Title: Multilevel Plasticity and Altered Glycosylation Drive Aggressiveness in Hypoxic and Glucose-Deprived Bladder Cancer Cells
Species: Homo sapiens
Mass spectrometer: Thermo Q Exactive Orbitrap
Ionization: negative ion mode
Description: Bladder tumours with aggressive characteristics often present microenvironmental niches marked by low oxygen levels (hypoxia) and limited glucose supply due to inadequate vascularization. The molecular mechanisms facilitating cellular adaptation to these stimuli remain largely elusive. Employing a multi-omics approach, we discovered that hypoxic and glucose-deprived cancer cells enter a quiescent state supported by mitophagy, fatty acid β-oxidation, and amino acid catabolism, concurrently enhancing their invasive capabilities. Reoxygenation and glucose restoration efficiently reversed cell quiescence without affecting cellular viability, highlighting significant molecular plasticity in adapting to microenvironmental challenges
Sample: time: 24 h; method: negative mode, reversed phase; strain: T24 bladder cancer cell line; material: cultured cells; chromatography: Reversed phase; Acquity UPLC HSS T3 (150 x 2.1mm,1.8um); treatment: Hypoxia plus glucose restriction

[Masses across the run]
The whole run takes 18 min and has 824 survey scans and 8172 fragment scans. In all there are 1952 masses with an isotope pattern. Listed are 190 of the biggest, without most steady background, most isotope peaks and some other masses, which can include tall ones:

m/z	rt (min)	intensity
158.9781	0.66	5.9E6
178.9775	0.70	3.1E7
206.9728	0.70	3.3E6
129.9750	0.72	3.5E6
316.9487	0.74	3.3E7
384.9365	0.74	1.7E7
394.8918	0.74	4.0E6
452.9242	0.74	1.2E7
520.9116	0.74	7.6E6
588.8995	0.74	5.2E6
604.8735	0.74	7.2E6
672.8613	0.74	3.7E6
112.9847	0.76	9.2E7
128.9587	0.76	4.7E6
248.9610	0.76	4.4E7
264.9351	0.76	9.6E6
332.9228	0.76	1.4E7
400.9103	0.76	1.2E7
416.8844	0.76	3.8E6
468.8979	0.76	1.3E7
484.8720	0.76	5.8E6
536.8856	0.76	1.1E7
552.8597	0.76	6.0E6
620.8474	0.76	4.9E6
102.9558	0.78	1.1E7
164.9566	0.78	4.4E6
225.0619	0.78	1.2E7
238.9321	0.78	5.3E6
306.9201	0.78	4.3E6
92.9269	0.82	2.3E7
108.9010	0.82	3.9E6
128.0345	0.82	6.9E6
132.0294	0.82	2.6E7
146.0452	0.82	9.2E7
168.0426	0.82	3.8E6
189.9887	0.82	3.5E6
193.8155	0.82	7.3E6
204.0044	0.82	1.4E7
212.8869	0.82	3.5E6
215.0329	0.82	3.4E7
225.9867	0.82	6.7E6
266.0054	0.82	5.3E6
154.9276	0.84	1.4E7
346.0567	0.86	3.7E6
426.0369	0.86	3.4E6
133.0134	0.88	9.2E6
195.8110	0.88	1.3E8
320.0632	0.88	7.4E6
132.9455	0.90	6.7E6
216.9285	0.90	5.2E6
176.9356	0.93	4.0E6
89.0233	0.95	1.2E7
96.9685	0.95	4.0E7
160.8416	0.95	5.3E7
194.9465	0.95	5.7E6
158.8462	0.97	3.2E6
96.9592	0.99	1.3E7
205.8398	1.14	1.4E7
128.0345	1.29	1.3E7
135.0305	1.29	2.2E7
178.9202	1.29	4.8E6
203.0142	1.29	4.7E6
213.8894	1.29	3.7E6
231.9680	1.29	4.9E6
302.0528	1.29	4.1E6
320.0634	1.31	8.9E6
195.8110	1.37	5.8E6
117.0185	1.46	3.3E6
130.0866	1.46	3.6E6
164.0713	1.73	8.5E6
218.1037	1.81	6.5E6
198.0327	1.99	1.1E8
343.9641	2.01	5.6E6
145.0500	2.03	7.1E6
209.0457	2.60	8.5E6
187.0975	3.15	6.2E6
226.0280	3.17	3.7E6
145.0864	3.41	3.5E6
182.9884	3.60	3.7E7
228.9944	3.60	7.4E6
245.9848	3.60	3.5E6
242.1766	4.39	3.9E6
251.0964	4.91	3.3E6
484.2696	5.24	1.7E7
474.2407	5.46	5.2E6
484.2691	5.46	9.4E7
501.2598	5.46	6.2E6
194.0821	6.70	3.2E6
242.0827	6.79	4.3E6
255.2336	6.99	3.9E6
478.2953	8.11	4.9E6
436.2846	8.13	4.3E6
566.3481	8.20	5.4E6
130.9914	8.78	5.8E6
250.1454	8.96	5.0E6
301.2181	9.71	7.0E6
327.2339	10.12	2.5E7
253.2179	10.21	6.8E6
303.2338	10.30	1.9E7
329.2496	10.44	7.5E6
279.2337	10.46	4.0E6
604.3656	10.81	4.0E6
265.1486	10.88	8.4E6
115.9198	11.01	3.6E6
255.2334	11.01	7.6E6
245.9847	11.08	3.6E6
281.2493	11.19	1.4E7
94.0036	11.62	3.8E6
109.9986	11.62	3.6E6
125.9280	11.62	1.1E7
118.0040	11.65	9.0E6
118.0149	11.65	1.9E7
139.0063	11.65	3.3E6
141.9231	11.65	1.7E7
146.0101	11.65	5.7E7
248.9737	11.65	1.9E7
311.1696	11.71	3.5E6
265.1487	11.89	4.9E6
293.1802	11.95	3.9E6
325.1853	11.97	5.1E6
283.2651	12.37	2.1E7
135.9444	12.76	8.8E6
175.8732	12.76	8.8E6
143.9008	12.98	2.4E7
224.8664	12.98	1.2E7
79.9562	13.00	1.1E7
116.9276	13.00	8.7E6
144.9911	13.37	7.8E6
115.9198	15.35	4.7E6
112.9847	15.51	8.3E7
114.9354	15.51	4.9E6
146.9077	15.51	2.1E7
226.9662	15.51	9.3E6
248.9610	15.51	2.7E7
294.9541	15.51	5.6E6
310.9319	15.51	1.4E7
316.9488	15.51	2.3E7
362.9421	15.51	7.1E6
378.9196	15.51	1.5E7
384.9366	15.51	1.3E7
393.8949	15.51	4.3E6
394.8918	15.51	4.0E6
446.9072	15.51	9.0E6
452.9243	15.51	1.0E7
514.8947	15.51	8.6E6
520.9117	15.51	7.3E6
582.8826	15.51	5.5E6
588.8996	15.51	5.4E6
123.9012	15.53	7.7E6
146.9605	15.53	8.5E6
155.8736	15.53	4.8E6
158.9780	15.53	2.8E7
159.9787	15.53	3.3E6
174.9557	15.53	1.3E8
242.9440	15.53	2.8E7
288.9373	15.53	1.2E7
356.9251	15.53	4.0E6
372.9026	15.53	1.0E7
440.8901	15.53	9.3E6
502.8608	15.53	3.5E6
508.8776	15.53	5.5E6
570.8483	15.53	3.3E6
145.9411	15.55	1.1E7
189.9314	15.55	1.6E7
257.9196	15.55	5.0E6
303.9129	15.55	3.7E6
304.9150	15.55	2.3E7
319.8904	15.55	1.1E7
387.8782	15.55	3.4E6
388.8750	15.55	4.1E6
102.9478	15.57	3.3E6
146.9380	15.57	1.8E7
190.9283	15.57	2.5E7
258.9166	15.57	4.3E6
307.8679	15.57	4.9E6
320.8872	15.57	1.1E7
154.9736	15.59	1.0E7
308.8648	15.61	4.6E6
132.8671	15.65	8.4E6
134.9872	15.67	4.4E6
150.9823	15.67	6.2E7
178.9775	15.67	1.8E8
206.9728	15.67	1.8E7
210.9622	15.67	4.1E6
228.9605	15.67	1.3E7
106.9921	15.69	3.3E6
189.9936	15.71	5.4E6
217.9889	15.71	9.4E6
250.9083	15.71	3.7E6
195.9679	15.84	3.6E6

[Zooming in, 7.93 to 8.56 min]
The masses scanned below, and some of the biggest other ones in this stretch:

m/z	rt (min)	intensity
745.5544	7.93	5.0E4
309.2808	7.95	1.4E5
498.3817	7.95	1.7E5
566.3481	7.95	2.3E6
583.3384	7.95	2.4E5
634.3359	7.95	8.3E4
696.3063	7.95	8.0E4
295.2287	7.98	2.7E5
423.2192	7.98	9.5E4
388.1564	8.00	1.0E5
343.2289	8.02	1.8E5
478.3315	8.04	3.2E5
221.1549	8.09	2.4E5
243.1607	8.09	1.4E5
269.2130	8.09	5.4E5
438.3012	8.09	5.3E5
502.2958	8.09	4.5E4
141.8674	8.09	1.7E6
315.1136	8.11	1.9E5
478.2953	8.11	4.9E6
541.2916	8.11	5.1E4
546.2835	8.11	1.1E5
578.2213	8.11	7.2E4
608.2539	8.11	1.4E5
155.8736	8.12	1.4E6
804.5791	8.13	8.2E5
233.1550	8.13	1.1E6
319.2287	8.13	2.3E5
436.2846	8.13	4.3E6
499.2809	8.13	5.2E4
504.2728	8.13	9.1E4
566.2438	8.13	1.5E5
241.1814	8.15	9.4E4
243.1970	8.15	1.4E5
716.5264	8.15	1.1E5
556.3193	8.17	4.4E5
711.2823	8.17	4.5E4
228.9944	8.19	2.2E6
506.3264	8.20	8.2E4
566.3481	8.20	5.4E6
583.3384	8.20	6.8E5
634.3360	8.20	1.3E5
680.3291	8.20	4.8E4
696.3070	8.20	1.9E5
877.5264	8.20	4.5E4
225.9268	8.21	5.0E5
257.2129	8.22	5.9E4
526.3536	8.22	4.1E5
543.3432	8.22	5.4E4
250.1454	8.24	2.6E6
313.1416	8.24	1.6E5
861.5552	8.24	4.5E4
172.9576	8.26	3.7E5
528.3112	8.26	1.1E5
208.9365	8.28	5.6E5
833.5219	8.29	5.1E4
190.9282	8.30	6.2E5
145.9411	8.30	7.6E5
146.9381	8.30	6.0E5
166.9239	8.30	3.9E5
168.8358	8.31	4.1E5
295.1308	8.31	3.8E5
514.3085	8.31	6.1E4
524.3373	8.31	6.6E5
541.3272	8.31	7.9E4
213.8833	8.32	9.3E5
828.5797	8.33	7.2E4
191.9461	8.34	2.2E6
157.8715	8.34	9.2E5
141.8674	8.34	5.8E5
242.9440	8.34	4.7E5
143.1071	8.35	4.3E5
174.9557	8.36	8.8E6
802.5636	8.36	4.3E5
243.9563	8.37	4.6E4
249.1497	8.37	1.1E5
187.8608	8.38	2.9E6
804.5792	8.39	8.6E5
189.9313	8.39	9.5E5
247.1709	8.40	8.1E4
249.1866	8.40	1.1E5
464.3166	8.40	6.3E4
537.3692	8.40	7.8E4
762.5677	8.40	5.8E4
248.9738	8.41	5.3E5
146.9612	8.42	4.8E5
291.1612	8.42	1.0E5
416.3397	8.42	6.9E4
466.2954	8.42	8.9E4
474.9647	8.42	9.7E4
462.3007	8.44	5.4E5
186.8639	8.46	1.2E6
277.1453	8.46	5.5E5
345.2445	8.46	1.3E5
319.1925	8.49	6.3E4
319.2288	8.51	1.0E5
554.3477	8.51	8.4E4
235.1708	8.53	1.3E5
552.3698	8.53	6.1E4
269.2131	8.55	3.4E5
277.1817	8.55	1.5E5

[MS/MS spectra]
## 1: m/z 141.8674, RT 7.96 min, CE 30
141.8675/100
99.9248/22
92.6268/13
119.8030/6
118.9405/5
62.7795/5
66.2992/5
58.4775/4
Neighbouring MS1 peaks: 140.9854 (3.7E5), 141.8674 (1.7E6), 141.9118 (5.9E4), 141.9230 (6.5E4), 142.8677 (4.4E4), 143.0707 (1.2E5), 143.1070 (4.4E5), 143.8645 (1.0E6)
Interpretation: Reads as inorganic or metal-containing ion. A better scan would help confirm this.

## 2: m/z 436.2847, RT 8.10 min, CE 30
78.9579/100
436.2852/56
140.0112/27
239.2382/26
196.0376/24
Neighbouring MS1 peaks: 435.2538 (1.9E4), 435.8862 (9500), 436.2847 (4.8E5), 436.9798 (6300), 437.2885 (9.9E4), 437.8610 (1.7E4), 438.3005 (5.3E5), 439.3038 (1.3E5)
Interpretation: Composition C21H43NO6P-; not identified further. A better scan would help confirm this.

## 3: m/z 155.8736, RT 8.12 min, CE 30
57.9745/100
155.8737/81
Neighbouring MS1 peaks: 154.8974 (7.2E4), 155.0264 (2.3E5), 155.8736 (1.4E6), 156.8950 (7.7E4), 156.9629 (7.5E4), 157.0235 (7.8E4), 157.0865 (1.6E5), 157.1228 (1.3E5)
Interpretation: Reads as inorganic or metal-containing ion.

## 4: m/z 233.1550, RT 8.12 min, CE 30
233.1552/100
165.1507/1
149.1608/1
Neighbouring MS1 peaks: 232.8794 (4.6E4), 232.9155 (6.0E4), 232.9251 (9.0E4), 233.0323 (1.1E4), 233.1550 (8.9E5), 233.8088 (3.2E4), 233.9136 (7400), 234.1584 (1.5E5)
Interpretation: Best ion formula, uncertain: C15H21O2-. A better scan would help confirm this.

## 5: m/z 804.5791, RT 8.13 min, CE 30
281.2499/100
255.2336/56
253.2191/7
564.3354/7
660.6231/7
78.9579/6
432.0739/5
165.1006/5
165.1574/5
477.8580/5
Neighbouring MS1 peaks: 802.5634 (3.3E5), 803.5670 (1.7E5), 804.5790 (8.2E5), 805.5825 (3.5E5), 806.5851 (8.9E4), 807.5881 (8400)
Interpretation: Likely the lipid PC 34:1 (C42H82NO8P, [M+HCOO]-). A better scan would help confirm this.
Peak formulas, by exact mass:
  564.3354 C27H51NO9P-
  281.2499 C18H33O2-
  255.2336 C16H31O2-
  253.2191 C16H29O2-

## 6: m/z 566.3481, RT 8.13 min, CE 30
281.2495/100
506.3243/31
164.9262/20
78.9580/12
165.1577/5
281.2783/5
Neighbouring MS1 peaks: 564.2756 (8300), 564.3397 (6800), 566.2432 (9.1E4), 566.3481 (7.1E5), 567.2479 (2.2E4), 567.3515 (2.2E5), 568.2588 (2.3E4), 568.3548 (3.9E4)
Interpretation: Lipid: LPC 18:1 (C26H52NO7P, [M+HCOO]-).
Peak formulas, by exact mass:
  281.2495 C18H33O2-

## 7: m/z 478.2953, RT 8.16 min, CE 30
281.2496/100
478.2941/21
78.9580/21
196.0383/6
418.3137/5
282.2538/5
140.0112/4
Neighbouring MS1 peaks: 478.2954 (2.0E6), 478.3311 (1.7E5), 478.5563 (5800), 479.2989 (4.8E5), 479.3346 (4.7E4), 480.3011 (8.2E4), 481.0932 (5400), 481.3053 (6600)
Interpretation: LPE 18:1, C23H46NO7P, [M-H]-; lysophosphatidylethanolamine by its class-specific fragments. Double-bond position and branching are not determined.
Peak formulas, by exact mass:
  478.2941 precursor
  281.2496 C18H33O2-
  196.0383 C5H11NO5P-

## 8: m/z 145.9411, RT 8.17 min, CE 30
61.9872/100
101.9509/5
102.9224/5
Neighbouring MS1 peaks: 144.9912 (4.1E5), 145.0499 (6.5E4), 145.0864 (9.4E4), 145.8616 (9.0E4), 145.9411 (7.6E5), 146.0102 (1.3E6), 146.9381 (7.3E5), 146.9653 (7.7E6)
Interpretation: Reads as inorganic or metal-containing ion. The spectrum may be mixed.

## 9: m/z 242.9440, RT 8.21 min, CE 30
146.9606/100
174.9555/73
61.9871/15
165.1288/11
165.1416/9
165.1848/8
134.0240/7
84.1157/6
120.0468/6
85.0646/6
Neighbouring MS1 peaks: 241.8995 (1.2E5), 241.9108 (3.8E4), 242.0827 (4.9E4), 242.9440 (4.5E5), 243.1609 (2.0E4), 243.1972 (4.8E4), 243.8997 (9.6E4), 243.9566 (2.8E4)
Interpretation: Reads as inorganic or metal-containing ion.

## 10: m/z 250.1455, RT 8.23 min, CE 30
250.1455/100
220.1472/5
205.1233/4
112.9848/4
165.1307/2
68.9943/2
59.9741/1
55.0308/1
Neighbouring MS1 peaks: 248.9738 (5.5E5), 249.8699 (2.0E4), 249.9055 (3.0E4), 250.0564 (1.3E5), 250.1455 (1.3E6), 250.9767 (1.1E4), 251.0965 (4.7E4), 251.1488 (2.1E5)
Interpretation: Best ion formula, uncertain: C14H20NO3-.

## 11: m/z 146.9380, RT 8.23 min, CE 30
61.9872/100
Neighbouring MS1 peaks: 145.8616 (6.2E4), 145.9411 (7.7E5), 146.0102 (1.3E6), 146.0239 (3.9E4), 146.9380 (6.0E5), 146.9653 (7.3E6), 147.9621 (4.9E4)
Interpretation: Reads as inorganic or metal-containing ion. A better scan would help confirm this. The spectrum may be mixed.

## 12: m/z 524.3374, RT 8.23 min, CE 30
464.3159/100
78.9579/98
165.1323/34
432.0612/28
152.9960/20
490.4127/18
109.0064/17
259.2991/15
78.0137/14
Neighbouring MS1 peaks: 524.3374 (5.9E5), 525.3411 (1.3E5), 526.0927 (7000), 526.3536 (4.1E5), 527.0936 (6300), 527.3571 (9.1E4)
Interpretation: Composition C25H51NO8P-; not identified further. A better scan would help confirm this.

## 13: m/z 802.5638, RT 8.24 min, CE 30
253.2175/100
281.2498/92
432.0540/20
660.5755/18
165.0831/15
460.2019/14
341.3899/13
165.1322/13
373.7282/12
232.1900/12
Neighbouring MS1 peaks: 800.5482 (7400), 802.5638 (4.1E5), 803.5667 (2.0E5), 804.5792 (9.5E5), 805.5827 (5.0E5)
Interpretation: Best ion formula, uncertain: C43H81NO10P-.
Peak formulas, by exact mass:
  281.2498 C18H33O2-
  253.2175 C16H29O2-

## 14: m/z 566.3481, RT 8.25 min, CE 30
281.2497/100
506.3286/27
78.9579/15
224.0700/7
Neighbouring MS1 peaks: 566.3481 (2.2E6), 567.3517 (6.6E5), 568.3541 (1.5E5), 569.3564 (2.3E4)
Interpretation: LPC 18:1, C26H52NO7P, [M+HCOO]-; lysophosphatidylcholine by its class-specific fragments.
Peak formulas, by exact mass:
  506.3286 C25H49NO7P-
  281.2497 C18H33O2-
  224.0700 C7H15NO5P-

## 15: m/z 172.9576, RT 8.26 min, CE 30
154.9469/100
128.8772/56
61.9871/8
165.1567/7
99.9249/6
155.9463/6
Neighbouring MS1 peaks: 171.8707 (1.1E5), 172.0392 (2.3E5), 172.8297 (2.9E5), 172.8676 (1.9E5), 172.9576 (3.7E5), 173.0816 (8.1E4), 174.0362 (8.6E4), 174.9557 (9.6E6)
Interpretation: Reads as inorganic or metal-containing ion. The spectrum may be mixed.

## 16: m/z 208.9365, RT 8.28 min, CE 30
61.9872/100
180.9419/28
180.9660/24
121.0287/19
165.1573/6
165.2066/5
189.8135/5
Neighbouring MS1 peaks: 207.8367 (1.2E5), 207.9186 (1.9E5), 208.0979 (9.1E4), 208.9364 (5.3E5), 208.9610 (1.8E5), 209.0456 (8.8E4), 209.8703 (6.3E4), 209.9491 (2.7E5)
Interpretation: Reads as inorganic or metal-containing ion.

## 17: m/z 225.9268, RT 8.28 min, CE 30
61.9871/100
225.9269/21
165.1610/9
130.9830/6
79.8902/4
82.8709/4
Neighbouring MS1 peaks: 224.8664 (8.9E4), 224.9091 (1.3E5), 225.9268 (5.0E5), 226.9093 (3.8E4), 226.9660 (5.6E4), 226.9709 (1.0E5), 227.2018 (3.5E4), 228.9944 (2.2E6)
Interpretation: Reads as inorganic or metal-containing ion. A better scan would help confirm this.

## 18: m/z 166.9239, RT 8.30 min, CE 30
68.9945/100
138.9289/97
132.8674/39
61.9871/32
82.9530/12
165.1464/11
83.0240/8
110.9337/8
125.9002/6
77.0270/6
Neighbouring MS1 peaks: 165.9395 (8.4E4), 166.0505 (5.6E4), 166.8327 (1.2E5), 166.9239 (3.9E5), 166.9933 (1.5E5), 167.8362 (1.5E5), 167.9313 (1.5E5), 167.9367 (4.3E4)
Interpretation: Reads as inorganic or metal-containing ion.

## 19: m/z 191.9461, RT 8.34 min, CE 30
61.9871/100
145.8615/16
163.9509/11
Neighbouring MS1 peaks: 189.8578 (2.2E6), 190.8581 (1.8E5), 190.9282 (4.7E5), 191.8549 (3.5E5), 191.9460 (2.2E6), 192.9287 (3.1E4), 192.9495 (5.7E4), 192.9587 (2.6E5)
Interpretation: Reads as inorganic or metal-containing ion.

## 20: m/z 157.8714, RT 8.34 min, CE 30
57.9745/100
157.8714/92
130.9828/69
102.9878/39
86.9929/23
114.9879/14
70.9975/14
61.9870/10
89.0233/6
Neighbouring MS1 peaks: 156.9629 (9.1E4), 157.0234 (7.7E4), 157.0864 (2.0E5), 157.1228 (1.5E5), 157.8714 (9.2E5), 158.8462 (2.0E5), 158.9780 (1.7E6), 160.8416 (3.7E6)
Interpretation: Reads as inorganic or metal-containing ion.

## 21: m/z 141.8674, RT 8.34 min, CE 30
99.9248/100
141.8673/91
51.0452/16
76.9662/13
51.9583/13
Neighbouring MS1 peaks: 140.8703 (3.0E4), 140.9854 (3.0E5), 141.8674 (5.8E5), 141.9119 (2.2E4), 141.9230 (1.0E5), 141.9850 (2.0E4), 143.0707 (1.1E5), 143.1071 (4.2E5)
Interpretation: Reads as inorganic or metal-containing ion.

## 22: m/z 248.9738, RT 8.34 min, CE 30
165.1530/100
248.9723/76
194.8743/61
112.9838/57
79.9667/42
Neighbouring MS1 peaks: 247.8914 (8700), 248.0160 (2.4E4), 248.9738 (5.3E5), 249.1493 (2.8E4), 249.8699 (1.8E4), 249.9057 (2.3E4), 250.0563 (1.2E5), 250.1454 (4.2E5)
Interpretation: Reads as inorganic or metal-containing ion.

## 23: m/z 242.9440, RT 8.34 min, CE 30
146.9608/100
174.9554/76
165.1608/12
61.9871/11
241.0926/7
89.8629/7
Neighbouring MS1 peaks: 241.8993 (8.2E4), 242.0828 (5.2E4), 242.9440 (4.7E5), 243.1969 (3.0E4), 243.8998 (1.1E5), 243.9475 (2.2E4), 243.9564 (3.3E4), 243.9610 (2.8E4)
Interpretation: Reads as inorganic or metal-containing ion.

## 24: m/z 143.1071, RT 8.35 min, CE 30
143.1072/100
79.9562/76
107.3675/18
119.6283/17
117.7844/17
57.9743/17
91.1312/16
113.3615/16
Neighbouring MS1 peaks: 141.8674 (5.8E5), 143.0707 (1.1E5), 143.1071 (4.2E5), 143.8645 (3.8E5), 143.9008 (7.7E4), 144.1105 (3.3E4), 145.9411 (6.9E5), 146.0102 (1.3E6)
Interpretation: Reads as inorganic or metal-containing ion. A better scan would help confirm this. The spectrum may be mixed.

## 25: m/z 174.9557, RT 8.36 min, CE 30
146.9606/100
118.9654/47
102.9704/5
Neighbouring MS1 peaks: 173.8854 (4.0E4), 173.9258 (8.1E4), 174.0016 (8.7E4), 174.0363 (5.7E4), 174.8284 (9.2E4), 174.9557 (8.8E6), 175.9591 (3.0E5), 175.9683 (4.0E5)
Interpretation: Reads as inorganic or metal-containing ion.

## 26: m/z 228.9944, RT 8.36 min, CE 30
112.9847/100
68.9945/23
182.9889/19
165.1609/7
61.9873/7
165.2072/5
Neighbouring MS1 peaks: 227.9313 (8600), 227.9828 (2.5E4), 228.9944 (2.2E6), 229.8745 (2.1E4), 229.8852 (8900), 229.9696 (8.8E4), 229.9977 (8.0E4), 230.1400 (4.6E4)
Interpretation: Composition C4H3F6O4-; not identified further. A better scan would help confirm this.

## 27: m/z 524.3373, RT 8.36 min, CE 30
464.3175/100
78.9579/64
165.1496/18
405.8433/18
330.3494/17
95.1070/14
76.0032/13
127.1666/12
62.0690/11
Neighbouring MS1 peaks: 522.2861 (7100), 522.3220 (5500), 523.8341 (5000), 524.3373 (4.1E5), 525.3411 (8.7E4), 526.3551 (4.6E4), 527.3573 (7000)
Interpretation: Composition C25H51NO8P-; not identified further. A better scan would help confirm this.

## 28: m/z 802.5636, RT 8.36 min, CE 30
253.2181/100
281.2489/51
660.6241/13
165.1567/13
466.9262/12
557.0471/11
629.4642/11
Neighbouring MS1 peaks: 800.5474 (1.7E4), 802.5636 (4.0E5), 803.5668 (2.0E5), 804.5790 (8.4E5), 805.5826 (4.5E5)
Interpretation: Best ion formula, uncertain: C43H81NO10P-. A better scan would help confirm this.
Peak formulas, by exact mass:
  281.2489 C18H33O2-
  253.2181 C16H29O2-

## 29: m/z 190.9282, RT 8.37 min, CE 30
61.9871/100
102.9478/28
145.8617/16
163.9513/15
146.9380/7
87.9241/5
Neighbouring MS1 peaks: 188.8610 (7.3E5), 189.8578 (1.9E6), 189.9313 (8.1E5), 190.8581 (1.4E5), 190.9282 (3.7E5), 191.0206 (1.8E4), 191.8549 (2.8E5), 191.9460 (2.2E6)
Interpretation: Reads as inorganic or metal-containing ion.

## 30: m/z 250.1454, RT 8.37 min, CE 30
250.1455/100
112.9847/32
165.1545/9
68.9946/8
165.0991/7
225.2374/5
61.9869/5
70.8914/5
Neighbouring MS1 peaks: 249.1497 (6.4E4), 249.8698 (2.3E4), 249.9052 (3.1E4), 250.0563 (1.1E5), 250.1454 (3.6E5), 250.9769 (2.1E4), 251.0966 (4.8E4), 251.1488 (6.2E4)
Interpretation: Best ion formula, uncertain: C14H20NO3-. A better scan would help confirm this.

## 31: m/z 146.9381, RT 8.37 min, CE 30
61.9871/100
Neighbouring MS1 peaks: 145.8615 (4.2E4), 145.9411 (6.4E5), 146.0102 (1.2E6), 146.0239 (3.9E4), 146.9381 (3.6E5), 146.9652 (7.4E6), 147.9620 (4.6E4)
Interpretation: Reads as inorganic or metal-containing ion. A better scan would help confirm this. The spectrum may be mixed.

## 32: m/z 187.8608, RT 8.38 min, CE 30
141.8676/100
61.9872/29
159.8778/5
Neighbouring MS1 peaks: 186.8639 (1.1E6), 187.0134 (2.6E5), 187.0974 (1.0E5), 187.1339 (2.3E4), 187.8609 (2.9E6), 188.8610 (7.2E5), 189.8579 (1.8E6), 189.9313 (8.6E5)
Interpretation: Reads as inorganic or metal-containing ion.

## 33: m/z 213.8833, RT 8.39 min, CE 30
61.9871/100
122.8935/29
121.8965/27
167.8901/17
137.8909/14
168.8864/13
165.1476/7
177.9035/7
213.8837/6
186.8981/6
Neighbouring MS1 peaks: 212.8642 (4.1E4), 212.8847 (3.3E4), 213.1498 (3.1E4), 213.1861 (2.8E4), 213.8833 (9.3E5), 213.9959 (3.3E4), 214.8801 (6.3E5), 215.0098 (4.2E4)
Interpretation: Reads as inorganic or metal-containing ion.

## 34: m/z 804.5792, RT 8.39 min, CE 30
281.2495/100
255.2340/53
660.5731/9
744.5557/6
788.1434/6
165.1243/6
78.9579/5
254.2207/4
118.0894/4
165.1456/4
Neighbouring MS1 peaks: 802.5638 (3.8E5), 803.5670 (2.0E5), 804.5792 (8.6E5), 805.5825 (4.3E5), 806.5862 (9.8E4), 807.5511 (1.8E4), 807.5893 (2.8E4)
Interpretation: phosphatidylcholine; PC 16:0_18:1; C42H82NO8P; [M+HCOO]-.
Peak formulas, by exact mass:
  744.5557 C41H79NO8P-
  660.5731 C38H79NO5P-
  281.2495 C18H33O2-
  255.2340 C16H31O2-

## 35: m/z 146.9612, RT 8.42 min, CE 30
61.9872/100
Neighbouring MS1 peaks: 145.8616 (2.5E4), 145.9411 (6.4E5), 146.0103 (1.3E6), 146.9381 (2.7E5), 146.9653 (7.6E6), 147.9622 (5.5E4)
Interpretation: Reads as inorganic or metal-containing ion. The spectrum may be mixed.

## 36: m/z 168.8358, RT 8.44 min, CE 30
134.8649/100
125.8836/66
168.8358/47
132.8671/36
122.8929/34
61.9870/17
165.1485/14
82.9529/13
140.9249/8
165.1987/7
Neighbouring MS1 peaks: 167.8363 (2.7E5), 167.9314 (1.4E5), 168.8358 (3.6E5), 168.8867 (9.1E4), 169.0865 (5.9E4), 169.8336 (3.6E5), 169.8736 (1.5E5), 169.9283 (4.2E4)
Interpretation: Reads as inorganic or metal-containing ion.

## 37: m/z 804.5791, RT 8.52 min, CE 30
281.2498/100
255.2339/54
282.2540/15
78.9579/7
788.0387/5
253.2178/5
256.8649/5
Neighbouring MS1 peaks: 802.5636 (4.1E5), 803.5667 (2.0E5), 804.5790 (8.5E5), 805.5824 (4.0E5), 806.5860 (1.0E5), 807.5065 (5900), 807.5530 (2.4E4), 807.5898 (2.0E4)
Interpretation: Likely the lipid PC 34:1 (C42H82NO8P, [M+HCOO]-).
Peak formulas, by exact mass:
  281.2498 C18H33O2-
  255.2339 C16H31O2-
  253.2178 C16H29O2-

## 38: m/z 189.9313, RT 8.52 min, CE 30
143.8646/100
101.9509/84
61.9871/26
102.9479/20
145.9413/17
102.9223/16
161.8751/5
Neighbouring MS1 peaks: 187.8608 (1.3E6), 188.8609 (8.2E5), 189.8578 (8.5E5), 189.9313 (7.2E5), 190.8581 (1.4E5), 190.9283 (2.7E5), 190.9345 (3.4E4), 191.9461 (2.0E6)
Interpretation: Reads as inorganic or metal-containing ion. The spectrum may be mixed.

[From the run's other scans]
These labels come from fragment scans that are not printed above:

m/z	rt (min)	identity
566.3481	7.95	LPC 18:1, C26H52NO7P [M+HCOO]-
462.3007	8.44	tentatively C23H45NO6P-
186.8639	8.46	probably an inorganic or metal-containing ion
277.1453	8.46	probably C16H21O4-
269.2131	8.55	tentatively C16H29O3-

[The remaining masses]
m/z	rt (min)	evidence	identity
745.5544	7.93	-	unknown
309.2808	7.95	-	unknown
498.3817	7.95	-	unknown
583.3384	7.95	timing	probably [M+NO3]- of the molecule that gives 566.3481 (LPC 18:1)
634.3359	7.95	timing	probably [M+HCOO+HCOONa]- of the molecule that gives 566.3481 (LPC 18:1)
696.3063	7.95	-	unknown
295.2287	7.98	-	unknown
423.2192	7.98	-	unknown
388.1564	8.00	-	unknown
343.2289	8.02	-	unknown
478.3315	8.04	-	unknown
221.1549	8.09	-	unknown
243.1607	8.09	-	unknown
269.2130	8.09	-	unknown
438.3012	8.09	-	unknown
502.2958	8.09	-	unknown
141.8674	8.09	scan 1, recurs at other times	probably an inorganic or metal-containing ion (perhaps background, or a peak's tail)
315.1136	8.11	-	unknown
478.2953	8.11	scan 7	LPE 18:1, C23H46NO7P [M-H]-
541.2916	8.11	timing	probably [M+NO3]- of the molecule that gives 478.2953 (LPE 18:1)
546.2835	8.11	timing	probably [M-H+HCOONa]- of the molecule that gives 478.2953 (LPE 18:1)
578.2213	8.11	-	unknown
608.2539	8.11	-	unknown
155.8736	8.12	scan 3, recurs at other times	probably an inorganic or metal-containing ion (perhaps background, or a peak's tail)
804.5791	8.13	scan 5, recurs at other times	likely PC 34:1, C42H82NO8P [M+HCOO]- (perhaps background, or a peak's tail)
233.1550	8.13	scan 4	tentatively C15H21O2-
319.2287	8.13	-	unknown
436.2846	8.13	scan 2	probably C21H43NO6P-, which with 499.2809 and 504.2728 fits [M-H]- of C21H44NO6P
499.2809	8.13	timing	probably [M+NO3]- of the molecule that gives 436.2846 (C21H44NO6P)
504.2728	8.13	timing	probably [M-H+HCOONa]- of the molecule that gives 436.2846 (C21H44NO6P)
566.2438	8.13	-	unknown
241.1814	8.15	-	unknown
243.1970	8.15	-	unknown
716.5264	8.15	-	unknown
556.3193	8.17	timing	probably [M+Cl]- of the molecule that gives 566.3481 (LPC 18:1)
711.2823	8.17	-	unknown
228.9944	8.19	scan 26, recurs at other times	probably C4H3F6O4- (perhaps background, or a peak's tail)
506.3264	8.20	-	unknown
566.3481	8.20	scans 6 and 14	LPC 18:1, C26H52NO7P [M+HCOO]-
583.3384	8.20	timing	probably [M+NO3]- of the molecule that gives 566.3481 (LPC 18:1)
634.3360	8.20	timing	probably [M+HCOO+HCOONa]- of the molecule that gives 566.3481 (LPC 18:1)
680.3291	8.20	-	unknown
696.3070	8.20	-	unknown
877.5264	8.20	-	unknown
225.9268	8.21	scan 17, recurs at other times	probably an inorganic or metal-containing ion (perhaps background, or a peak's tail)
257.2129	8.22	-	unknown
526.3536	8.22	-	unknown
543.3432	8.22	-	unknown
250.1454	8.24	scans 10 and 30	tentatively C14H20NO3-
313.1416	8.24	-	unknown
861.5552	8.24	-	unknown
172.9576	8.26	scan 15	probably an inorganic or metal-containing ion
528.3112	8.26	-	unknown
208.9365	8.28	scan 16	probably an inorganic or metal-containing ion
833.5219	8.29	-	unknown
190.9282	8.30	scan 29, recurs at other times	probably an inorganic or metal-containing ion (perhaps background, or a peak's tail)
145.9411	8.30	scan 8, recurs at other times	probably an inorganic or metal-containing ion (perhaps background, or a peak's tail)
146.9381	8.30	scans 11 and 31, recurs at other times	probably an inorganic or metal-containing ion (perhaps background, or a peak's tail)
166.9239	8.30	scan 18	probably an inorganic or metal-containing ion
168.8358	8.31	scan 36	probably an inorganic or metal-containing ion
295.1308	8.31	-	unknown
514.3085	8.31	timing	probably [M+Cl]- of the molecule that gives 524.3373 (C24H50NO6P)
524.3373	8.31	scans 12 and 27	probably C25H51NO8P-, which with 514.3085 and 541.3272 fits [M+HCOO]- of C24H50NO6P
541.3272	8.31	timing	probably [M+NO3]- of the molecule that gives 524.3373 (C24H50NO6P)
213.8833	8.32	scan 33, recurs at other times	probably an inorganic or metal-containing ion (perhaps background, or a peak's tail)
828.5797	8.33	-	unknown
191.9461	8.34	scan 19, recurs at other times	probably an inorganic or metal-containing ion (perhaps background, or a peak's tail)
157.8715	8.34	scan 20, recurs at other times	probably an inorganic or metal-containing ion (perhaps background, or a peak's tail)
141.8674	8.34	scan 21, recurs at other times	probably an inorganic or metal-containing ion (perhaps background, or a peak's tail)
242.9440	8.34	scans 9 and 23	probably an inorganic or metal-containing ion
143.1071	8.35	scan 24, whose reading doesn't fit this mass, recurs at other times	unknown (perhaps background, or a peak's tail)
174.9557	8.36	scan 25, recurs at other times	probably an inorganic or metal-containing ion (perhaps background, or a peak's tail)
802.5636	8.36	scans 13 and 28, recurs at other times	tentatively C43H81NO10P- (perhaps background, or a peak's tail)
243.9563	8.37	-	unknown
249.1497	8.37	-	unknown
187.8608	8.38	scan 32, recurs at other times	probably an inorganic or metal-containing ion (perhaps background, or a peak's tail)
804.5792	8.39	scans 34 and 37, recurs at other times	PC 16:0_18:1, C42H82NO8P [M+HCOO]- (perhaps background, or a peak's tail)
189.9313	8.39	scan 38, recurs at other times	probably an inorganic or metal-containing ion (perhaps background, or a peak's tail)
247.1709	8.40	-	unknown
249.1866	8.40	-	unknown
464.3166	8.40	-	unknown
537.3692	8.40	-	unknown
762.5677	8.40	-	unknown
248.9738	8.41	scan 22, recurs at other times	probably an inorganic or metal-containing ion (perhaps background, or a peak's tail)
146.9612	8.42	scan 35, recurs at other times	probably an inorganic or metal-containing ion (perhaps background, or a peak's tail)
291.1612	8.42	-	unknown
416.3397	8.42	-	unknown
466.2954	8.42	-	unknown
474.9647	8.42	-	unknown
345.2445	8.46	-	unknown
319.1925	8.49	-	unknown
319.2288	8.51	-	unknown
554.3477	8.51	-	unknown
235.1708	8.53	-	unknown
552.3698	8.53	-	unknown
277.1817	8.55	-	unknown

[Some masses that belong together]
- At 7.95 min, 3 masses probably come from one molecule, LPC 18:1 (C26H52NO7P): 566.3481 [M+HCOO]-, 583.3384 [M+NO3]- and 634.3359 [M+HCOO+HCOONa]-.
- At 8.11 min, 3 masses probably come from one molecule, LPE 18:1 (C23H46NO7P): 478.2953 [M-H]-, 541.2916 [M+NO3]- and 546.2835 [M-H+HCOONa]-.
- At 8.13 min, 3 masses probably come from one molecule, C21H44NO6P: 436.2846 [M-H]-, 499.2809 [M+NO3]- and 504.2728 [M-H+HCOONa]-.
- At 8.20 min, 4 masses probably come from one molecule, LPC 18:1 (C26H52NO7P): 566.3481 [M+HCOO]-, 556.3193 [M+Cl]-, 583.3384 [M+NO3]- and 634.3360 [M+HCOO+HCOONa]-.
- At 8.31 min, 3 masses probably come from one molecule, C24H50NO6P: 524.3373 [M+HCOO]-, 514.3085 [M+Cl]- and 541.3272 [M+NO3]-.